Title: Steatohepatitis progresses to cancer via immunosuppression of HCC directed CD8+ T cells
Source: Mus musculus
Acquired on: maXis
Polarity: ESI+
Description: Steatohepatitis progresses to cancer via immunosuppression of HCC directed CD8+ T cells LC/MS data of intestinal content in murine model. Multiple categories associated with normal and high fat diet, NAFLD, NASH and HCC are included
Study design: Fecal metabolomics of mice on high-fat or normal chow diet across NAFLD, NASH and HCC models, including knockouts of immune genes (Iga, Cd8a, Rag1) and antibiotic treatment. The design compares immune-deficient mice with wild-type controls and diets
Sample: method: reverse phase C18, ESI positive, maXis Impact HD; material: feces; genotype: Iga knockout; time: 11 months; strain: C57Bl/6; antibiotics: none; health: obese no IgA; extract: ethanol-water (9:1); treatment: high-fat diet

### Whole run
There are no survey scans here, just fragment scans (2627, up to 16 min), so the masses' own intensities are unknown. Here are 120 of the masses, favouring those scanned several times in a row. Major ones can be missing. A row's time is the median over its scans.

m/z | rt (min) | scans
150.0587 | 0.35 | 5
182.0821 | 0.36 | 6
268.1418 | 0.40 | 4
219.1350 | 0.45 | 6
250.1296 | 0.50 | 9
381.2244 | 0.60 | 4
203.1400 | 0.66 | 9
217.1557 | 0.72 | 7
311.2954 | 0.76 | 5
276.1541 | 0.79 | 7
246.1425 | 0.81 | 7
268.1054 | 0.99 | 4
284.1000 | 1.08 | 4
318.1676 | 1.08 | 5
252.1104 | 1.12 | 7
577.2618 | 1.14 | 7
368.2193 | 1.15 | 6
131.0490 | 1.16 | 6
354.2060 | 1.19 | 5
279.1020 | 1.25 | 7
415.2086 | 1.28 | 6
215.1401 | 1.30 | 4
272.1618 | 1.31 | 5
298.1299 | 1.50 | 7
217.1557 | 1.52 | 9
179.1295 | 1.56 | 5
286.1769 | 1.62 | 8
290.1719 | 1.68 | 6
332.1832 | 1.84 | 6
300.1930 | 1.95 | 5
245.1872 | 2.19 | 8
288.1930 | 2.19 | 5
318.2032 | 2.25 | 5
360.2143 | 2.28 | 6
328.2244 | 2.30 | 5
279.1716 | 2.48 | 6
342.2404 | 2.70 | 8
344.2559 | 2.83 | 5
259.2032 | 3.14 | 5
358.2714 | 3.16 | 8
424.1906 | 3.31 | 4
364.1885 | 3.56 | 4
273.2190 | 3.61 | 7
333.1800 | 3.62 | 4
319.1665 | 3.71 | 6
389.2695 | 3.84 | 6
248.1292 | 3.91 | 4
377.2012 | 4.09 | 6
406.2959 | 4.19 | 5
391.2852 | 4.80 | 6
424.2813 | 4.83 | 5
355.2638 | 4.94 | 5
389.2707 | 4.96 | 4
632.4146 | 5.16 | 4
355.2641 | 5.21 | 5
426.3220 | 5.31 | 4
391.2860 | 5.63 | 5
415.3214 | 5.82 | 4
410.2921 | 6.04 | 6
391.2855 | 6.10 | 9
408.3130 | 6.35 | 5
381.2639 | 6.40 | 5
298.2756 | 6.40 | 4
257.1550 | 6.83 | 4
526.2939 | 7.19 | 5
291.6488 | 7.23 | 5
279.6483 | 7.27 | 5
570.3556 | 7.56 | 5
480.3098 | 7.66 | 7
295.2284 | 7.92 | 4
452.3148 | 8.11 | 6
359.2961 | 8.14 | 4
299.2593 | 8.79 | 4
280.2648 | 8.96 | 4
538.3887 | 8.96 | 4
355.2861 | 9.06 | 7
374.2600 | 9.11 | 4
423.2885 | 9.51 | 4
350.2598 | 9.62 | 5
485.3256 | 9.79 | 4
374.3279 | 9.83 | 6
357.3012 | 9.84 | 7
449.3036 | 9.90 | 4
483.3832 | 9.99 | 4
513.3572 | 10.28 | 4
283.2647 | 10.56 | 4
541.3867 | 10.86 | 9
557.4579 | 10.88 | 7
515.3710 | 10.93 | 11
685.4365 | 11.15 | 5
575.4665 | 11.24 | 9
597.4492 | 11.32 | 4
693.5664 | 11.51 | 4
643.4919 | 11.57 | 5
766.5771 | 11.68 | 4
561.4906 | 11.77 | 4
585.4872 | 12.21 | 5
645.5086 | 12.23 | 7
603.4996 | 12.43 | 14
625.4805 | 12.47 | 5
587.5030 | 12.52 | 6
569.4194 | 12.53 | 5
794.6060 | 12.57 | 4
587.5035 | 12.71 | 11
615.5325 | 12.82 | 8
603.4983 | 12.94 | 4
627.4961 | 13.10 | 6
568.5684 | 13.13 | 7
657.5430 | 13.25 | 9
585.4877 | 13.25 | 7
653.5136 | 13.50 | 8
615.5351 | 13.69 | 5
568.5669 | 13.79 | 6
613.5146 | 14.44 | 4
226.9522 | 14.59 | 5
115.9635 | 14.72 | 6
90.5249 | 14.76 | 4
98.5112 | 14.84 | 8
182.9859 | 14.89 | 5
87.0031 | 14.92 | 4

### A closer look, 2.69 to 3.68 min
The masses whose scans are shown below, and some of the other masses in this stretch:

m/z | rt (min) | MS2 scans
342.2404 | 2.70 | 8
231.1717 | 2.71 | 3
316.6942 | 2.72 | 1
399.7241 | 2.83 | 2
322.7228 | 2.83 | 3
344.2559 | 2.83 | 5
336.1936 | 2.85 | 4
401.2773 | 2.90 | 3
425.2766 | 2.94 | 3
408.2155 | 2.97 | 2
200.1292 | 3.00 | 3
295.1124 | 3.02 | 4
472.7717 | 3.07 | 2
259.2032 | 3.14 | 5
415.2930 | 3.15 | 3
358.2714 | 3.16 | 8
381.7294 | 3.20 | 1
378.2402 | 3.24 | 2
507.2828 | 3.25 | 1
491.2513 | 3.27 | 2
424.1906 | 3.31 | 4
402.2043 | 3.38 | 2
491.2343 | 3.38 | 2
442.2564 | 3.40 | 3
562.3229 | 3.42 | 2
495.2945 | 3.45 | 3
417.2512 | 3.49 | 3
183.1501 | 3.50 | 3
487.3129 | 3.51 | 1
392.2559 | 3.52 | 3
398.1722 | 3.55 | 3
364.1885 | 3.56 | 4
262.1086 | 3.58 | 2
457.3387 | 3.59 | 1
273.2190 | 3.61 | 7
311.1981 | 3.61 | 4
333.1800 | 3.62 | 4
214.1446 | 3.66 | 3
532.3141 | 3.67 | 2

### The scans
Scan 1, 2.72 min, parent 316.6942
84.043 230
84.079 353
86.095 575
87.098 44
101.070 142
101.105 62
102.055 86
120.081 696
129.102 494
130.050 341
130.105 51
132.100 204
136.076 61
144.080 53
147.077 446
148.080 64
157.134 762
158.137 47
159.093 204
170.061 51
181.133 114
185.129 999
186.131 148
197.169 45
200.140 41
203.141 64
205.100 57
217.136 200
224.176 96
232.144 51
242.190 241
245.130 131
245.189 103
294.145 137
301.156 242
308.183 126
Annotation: Small ions: 102.055 C4H8NO2+. Formula: undetermined. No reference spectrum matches.

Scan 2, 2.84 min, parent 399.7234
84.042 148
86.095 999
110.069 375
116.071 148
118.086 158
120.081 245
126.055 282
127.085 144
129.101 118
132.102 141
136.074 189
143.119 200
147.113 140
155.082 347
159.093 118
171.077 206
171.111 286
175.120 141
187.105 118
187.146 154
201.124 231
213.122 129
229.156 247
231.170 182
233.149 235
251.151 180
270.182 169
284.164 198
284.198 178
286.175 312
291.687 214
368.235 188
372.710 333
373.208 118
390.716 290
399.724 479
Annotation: Neutral losses: HCN to 372.710. Small ions: 155.082 C7H11N2O2+, 143.119 C7H15N2O+, 126.055 C6H8NO2+, 120.081 C8H10N+, 118.086 C5H12NO2+, 116.071 C5H10NO2+. Often a marker: 120.081 (phenylalanine immonium); isomers are possible. Formula: undetermined. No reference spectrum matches.

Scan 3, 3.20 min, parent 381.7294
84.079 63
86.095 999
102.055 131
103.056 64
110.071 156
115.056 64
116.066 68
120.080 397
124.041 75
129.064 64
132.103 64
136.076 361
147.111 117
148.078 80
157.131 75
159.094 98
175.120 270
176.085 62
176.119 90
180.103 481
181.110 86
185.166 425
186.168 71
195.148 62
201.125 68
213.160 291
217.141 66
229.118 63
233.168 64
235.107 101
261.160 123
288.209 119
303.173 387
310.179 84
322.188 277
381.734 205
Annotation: Small ions: 136.076 C8H10NO+, 120.080 C8H10N+, 110.071 C5H8N3+, 102.055 C4H8NO2+. Often a marker: 136.076 (tyrosine immonium), 120.080 (phenylalanine immonium), 110.071 (histidine immonium); isomers are possible. Formula: undetermined. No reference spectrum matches.

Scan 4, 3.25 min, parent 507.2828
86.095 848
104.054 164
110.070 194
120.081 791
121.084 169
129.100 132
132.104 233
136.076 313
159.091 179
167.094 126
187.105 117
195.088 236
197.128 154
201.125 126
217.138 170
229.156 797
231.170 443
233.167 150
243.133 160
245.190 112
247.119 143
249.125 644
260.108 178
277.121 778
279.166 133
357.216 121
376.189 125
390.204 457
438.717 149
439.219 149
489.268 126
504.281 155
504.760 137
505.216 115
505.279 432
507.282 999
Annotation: Best ion formula, uncertain: C25H39N4O7+.
Assigned peaks: 120.081 C8H10N+ | 136.076 C8H10NO+ | 159.091 C10H11N2+ | 167.094 C9H13NO2+• | 195.088 C8H11N4O2+ | 197.128 C10H17N2O2+ | 229.156 C11H21N2O3+ | 231.170 C11H23N2O3+ | 243.133 C11H19N2O4+ | 245.190 C17H25O+ | 247.119 C12H15N4O2+ | 249.125 C13H17N2O3+ | 260.108 C18H14NO+ | 279.166 C10H23N4O5+ | 357.216 C21H29N2O3+ | 439.219 C20H31N4O7+ (loss of C5H8) | 489.268 C25H37N4O6+ (loss of H2O) | 507.282 C25H39N4O7+ (precursor)

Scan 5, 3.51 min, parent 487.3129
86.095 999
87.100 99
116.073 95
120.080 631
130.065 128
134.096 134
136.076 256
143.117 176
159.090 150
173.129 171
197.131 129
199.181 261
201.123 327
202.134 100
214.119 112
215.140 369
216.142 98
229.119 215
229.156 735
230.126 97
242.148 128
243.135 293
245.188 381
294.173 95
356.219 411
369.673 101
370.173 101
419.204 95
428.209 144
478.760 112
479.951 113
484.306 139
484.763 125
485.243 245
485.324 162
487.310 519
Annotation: Best ion formula, uncertain: C23H43N4O7+. A better scan would help confirm this.
Assigned peaks: 130.065 C9H8N+ | 134.096 C9H12N+ | 136.076 C8H10NO+ | 143.117 C7H15N2O+ | 173.129 C8H17N2O2+ | 199.181 C11H23N2O+ | 201.123 C9H17N2O3+ | 202.134 C12H16N3+ | 214.119 C9H16N3O3+ | 215.140 C10H19N2O3+ | 229.119 C10H17N2O4+ | 229.156 C14H19N3+• | 243.135 C11H19N2O4+ | 245.188 C15H23N3+• | 356.219 C17H30N3O5+ | 370.173 C17H26N2O7+• | 487.310 C23H43N4O7+ (precursor)

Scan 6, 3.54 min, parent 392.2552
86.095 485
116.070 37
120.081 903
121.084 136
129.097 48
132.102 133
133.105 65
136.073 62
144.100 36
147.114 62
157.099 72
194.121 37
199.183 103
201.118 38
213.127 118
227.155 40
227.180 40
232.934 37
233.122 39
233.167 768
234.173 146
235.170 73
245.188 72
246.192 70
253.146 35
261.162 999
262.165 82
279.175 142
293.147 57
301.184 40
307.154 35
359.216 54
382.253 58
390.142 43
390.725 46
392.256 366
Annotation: [M+H]+ of C21H33N3O4; a weak lead is Phe-Leu-Leu, CC(C)CC(NC(=O)C(CC(C)C)NC(=O)C(N)Cc1ccccc1)C(=O)O or something close to it. Likely class: Polypeptides.
Assigned peaks: 120.081 C8H10N+ | 132.102 C6H14NO2+ | 213.127 C15H17O+ | 261.162 C20H21+ | 279.175 C20H23O+ | 392.256 C21H34N3O4+ (precursor)
Chance of each structure for C21H33N3O4 [M+H]+: Phe-Leu-Leu, CC(C)CC(NC(=O)C(CC(C)C)NC(=O)C(N)Cc1ccccc1)C(=O)O 0.09 | Phe-Ile-Leu, CCC(C)C(NC(=O)C(N)Cc1ccccc1)C(=O)NC(CC(C)C)C(=O)O 0.03 | other 0.88

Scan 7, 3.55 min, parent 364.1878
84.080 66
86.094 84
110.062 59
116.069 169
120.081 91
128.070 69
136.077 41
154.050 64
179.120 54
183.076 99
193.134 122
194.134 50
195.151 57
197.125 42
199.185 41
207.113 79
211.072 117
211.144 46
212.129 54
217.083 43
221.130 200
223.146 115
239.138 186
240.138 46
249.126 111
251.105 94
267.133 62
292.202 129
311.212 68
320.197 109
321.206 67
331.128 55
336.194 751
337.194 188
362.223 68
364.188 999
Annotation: Ion formula C18H26N3O5+; adduct and structure open.

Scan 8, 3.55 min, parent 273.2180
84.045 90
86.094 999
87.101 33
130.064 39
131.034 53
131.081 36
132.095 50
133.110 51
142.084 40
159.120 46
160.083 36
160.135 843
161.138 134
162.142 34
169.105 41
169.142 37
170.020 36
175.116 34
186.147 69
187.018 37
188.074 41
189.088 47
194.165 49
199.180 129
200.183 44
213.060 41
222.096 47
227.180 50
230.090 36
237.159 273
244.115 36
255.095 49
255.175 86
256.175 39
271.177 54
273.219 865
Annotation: Ion formula C14H29N2O3+; adduct and structure open. A better scan would help confirm this.

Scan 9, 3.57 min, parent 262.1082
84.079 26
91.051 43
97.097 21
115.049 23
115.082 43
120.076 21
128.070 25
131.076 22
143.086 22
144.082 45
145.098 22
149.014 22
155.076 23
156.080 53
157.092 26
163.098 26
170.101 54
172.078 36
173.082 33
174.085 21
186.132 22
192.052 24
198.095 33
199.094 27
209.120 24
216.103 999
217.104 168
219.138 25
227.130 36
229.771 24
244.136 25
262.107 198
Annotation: Ion formula C14H16NO4+; adduct and structure open. A better scan would help confirm this.

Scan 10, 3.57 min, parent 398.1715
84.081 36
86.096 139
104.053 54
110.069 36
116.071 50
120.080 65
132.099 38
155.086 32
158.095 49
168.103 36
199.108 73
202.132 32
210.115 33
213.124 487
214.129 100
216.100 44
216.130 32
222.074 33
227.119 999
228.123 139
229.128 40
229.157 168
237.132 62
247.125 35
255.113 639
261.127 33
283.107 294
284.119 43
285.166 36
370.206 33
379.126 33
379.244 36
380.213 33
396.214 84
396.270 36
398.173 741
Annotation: Ion C21H24N3O5+, likely [M+H]+ of C21H23N3O5; structure open.
Assigned peaks: 86.096 C5H12N+ | 116.071 C5H10NO2+ | 120.080 C8H10N+ | 199.108 C9H15N2O3+ | 213.124 C10H17N2O3+ | 227.119 C14H15N2O+ | 229.157 C14H19N3+• | 255.113 C15H15N2O2+ | 283.107 C16H15N2O3+ | 284.119 C19H14N3+ | 398.173 C21H24N3O5+ (precursor)
Chance of each structure for C21H23N3O5 [M+H]+: O=C(Cc1c[nH]c2ccccc12)C(=O)N1CCCC1C(=O)N1CCCC1C(=O)O (in silico) 0.21 | other 0.79

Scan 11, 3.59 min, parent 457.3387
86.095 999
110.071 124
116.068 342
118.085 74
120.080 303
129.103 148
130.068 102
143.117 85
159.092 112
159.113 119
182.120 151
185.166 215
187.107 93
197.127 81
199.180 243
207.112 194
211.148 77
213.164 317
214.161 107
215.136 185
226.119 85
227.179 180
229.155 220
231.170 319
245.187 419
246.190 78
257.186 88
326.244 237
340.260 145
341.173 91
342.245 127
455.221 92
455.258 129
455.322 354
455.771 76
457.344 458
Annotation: Ion C23H45N4O5+, likely [M+H]+ of C23H44N4O5; structure open. A better scan would help confirm this.
Assigned peaks: 110.071 C5H8N3+ | 120.080 C8H10N+ | 129.103 C6H13N2O+ | 143.117 C7H15N2O+ | 159.092 C10H11N2+ | 159.113 C7H15N2O2+ | 187.107 C8H15N2O3+ | 199.180 C11H23N2O+ | 211.148 C16H19+ | 213.164 C16H21+ | 226.119 C10H16N3O3+ | 227.179 C17H23+ | 229.155 C11H21N2O3+ | 231.170 C11H23N2O3+ | 245.187 C12H25N2O3+ | 257.186 C13H25N2O3+ | 326.244 C17H32N3O3+ | 340.260 C18H34N3O3+ | 342.245 C22H32NO2+

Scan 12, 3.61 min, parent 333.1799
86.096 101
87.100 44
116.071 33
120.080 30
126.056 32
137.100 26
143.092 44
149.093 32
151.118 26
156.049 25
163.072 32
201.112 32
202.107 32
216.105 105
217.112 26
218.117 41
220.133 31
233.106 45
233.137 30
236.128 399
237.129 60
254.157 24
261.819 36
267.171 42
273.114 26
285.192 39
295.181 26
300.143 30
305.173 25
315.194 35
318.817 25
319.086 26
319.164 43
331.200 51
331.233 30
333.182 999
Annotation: Small ions: 143.092 C5H11N4O+, 126.056 C6H8NO2+, 120.080 C8H10N+, 116.071 C5H10NO2+, 86.096 C5H12N+. Often a marker: 86.096 (leucine or isoleucine immonium); isomers are possible. Formula: undetermined. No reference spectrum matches.

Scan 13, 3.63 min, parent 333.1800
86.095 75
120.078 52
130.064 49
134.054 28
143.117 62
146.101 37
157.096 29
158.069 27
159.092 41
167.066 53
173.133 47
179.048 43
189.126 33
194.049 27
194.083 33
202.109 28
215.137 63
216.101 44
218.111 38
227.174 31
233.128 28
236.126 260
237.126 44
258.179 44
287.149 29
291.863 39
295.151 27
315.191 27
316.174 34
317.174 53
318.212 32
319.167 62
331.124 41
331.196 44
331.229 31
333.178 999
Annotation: Best ion formula, uncertain: C16H26N2NaO4+.

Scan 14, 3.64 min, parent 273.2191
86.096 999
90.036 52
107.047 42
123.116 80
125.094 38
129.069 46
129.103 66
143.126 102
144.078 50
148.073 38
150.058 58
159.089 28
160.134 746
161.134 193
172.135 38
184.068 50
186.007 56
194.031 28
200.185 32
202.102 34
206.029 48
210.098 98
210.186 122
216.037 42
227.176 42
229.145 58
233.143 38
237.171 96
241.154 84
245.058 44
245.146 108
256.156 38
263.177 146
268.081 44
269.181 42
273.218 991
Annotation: Best ion formula, uncertain: C14H29N2O3+. Likely class: Carboxylic acids and derivatives.
Assigned peaks: 86.096 C5H12N+ | 160.134 C8H18NO2+ | 210.186 C13H24NO+ (loss of CH5NO2) | 227.176 C12H23N2O2+ (loss of C2H6O) | 273.218 C14H29N2O3+ (precursor)

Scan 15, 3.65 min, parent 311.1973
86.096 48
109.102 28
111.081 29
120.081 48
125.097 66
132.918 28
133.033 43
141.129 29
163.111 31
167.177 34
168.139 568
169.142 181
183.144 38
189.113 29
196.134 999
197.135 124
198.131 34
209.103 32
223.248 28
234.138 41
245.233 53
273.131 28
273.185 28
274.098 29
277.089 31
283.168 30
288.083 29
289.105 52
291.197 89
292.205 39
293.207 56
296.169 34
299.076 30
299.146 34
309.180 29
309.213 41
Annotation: Ion C16H27N2O4+, likely [M+H]+ of C16H26N2O4; structure open. A better scan would help confirm this.
Assigned peaks: 86.096 C5H12N+ | 120.081 C8H10N+ | 125.097 C8H13O+ | 168.139 C10H18NO+ | 196.134 C11H18NO2+

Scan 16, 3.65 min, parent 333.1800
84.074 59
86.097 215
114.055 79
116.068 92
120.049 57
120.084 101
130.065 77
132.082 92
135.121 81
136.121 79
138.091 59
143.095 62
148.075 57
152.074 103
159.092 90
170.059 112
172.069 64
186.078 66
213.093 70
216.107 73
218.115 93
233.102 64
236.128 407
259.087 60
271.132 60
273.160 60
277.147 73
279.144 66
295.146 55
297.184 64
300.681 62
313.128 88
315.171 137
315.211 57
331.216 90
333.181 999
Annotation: Appears at about the same time as scan 15, and the two masses fit one molecule, C16H26N2O4, as [M+H]+ there and [M+Na]+ here. From this scan alone: Small ions: 159.092 C10H11N2+, 130.065 C9H8N+, 114.055 C5H8NO2+, 86.097 C5H12N+. Often a marker: 159.092 (tryptophan immonium), 130.065 (indole methylene), 86.097 (leucine or isoleucine immonium); isomers are possible. Formula: undetermined. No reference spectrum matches.

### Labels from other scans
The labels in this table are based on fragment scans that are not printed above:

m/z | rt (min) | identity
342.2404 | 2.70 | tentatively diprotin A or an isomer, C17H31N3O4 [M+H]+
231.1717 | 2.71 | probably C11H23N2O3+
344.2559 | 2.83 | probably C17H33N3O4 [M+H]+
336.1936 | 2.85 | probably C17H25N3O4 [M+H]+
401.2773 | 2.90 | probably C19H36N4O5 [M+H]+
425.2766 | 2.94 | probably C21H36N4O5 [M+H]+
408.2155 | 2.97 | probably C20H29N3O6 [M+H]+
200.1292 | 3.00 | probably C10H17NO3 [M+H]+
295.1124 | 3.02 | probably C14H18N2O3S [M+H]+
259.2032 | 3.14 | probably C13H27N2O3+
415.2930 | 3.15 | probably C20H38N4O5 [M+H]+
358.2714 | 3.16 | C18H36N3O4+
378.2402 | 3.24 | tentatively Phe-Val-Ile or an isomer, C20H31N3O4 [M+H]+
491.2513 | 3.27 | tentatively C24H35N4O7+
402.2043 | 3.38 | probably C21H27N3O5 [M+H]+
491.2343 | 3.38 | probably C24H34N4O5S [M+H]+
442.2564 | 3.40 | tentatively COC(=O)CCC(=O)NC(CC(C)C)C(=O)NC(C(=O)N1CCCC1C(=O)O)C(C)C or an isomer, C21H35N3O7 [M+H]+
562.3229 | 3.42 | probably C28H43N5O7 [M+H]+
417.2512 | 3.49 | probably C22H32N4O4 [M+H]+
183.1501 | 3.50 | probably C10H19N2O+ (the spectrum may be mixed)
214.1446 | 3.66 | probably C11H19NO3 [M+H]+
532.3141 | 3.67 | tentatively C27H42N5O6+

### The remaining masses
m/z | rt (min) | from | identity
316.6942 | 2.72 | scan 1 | unassigned
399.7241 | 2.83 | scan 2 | unassigned
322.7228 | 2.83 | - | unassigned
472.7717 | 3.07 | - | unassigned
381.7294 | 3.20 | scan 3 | unassigned
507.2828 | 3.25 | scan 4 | tentatively C25H39N4O7+
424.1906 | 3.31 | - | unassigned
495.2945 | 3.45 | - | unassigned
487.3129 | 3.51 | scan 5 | tentatively C23H43N4O7+
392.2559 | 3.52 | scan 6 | tentatively Phe-Leu-Leu or an isomer, C21H33N3O4 [M+H]+
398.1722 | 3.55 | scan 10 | probably C21H23N3O5 [M+H]+
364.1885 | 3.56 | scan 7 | probably C18H26N3O5+
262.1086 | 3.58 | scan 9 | probably C14H16NO4+
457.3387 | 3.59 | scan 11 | probably C23H44N4O5 [M+H]+
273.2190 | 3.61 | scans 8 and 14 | probably C14H29N2O3+
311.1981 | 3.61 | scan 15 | probably C16H26N2O4 [M+H]+
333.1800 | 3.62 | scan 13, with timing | probably [M+Na]+ of the molecule that gives 311.1981 (C16H26N2O4)

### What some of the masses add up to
- At 3.61 min, 2 masses probably come from one molecule, C16H26N2O4: 311.1981 [M+H]+ and 333.1800 [M+Na]+.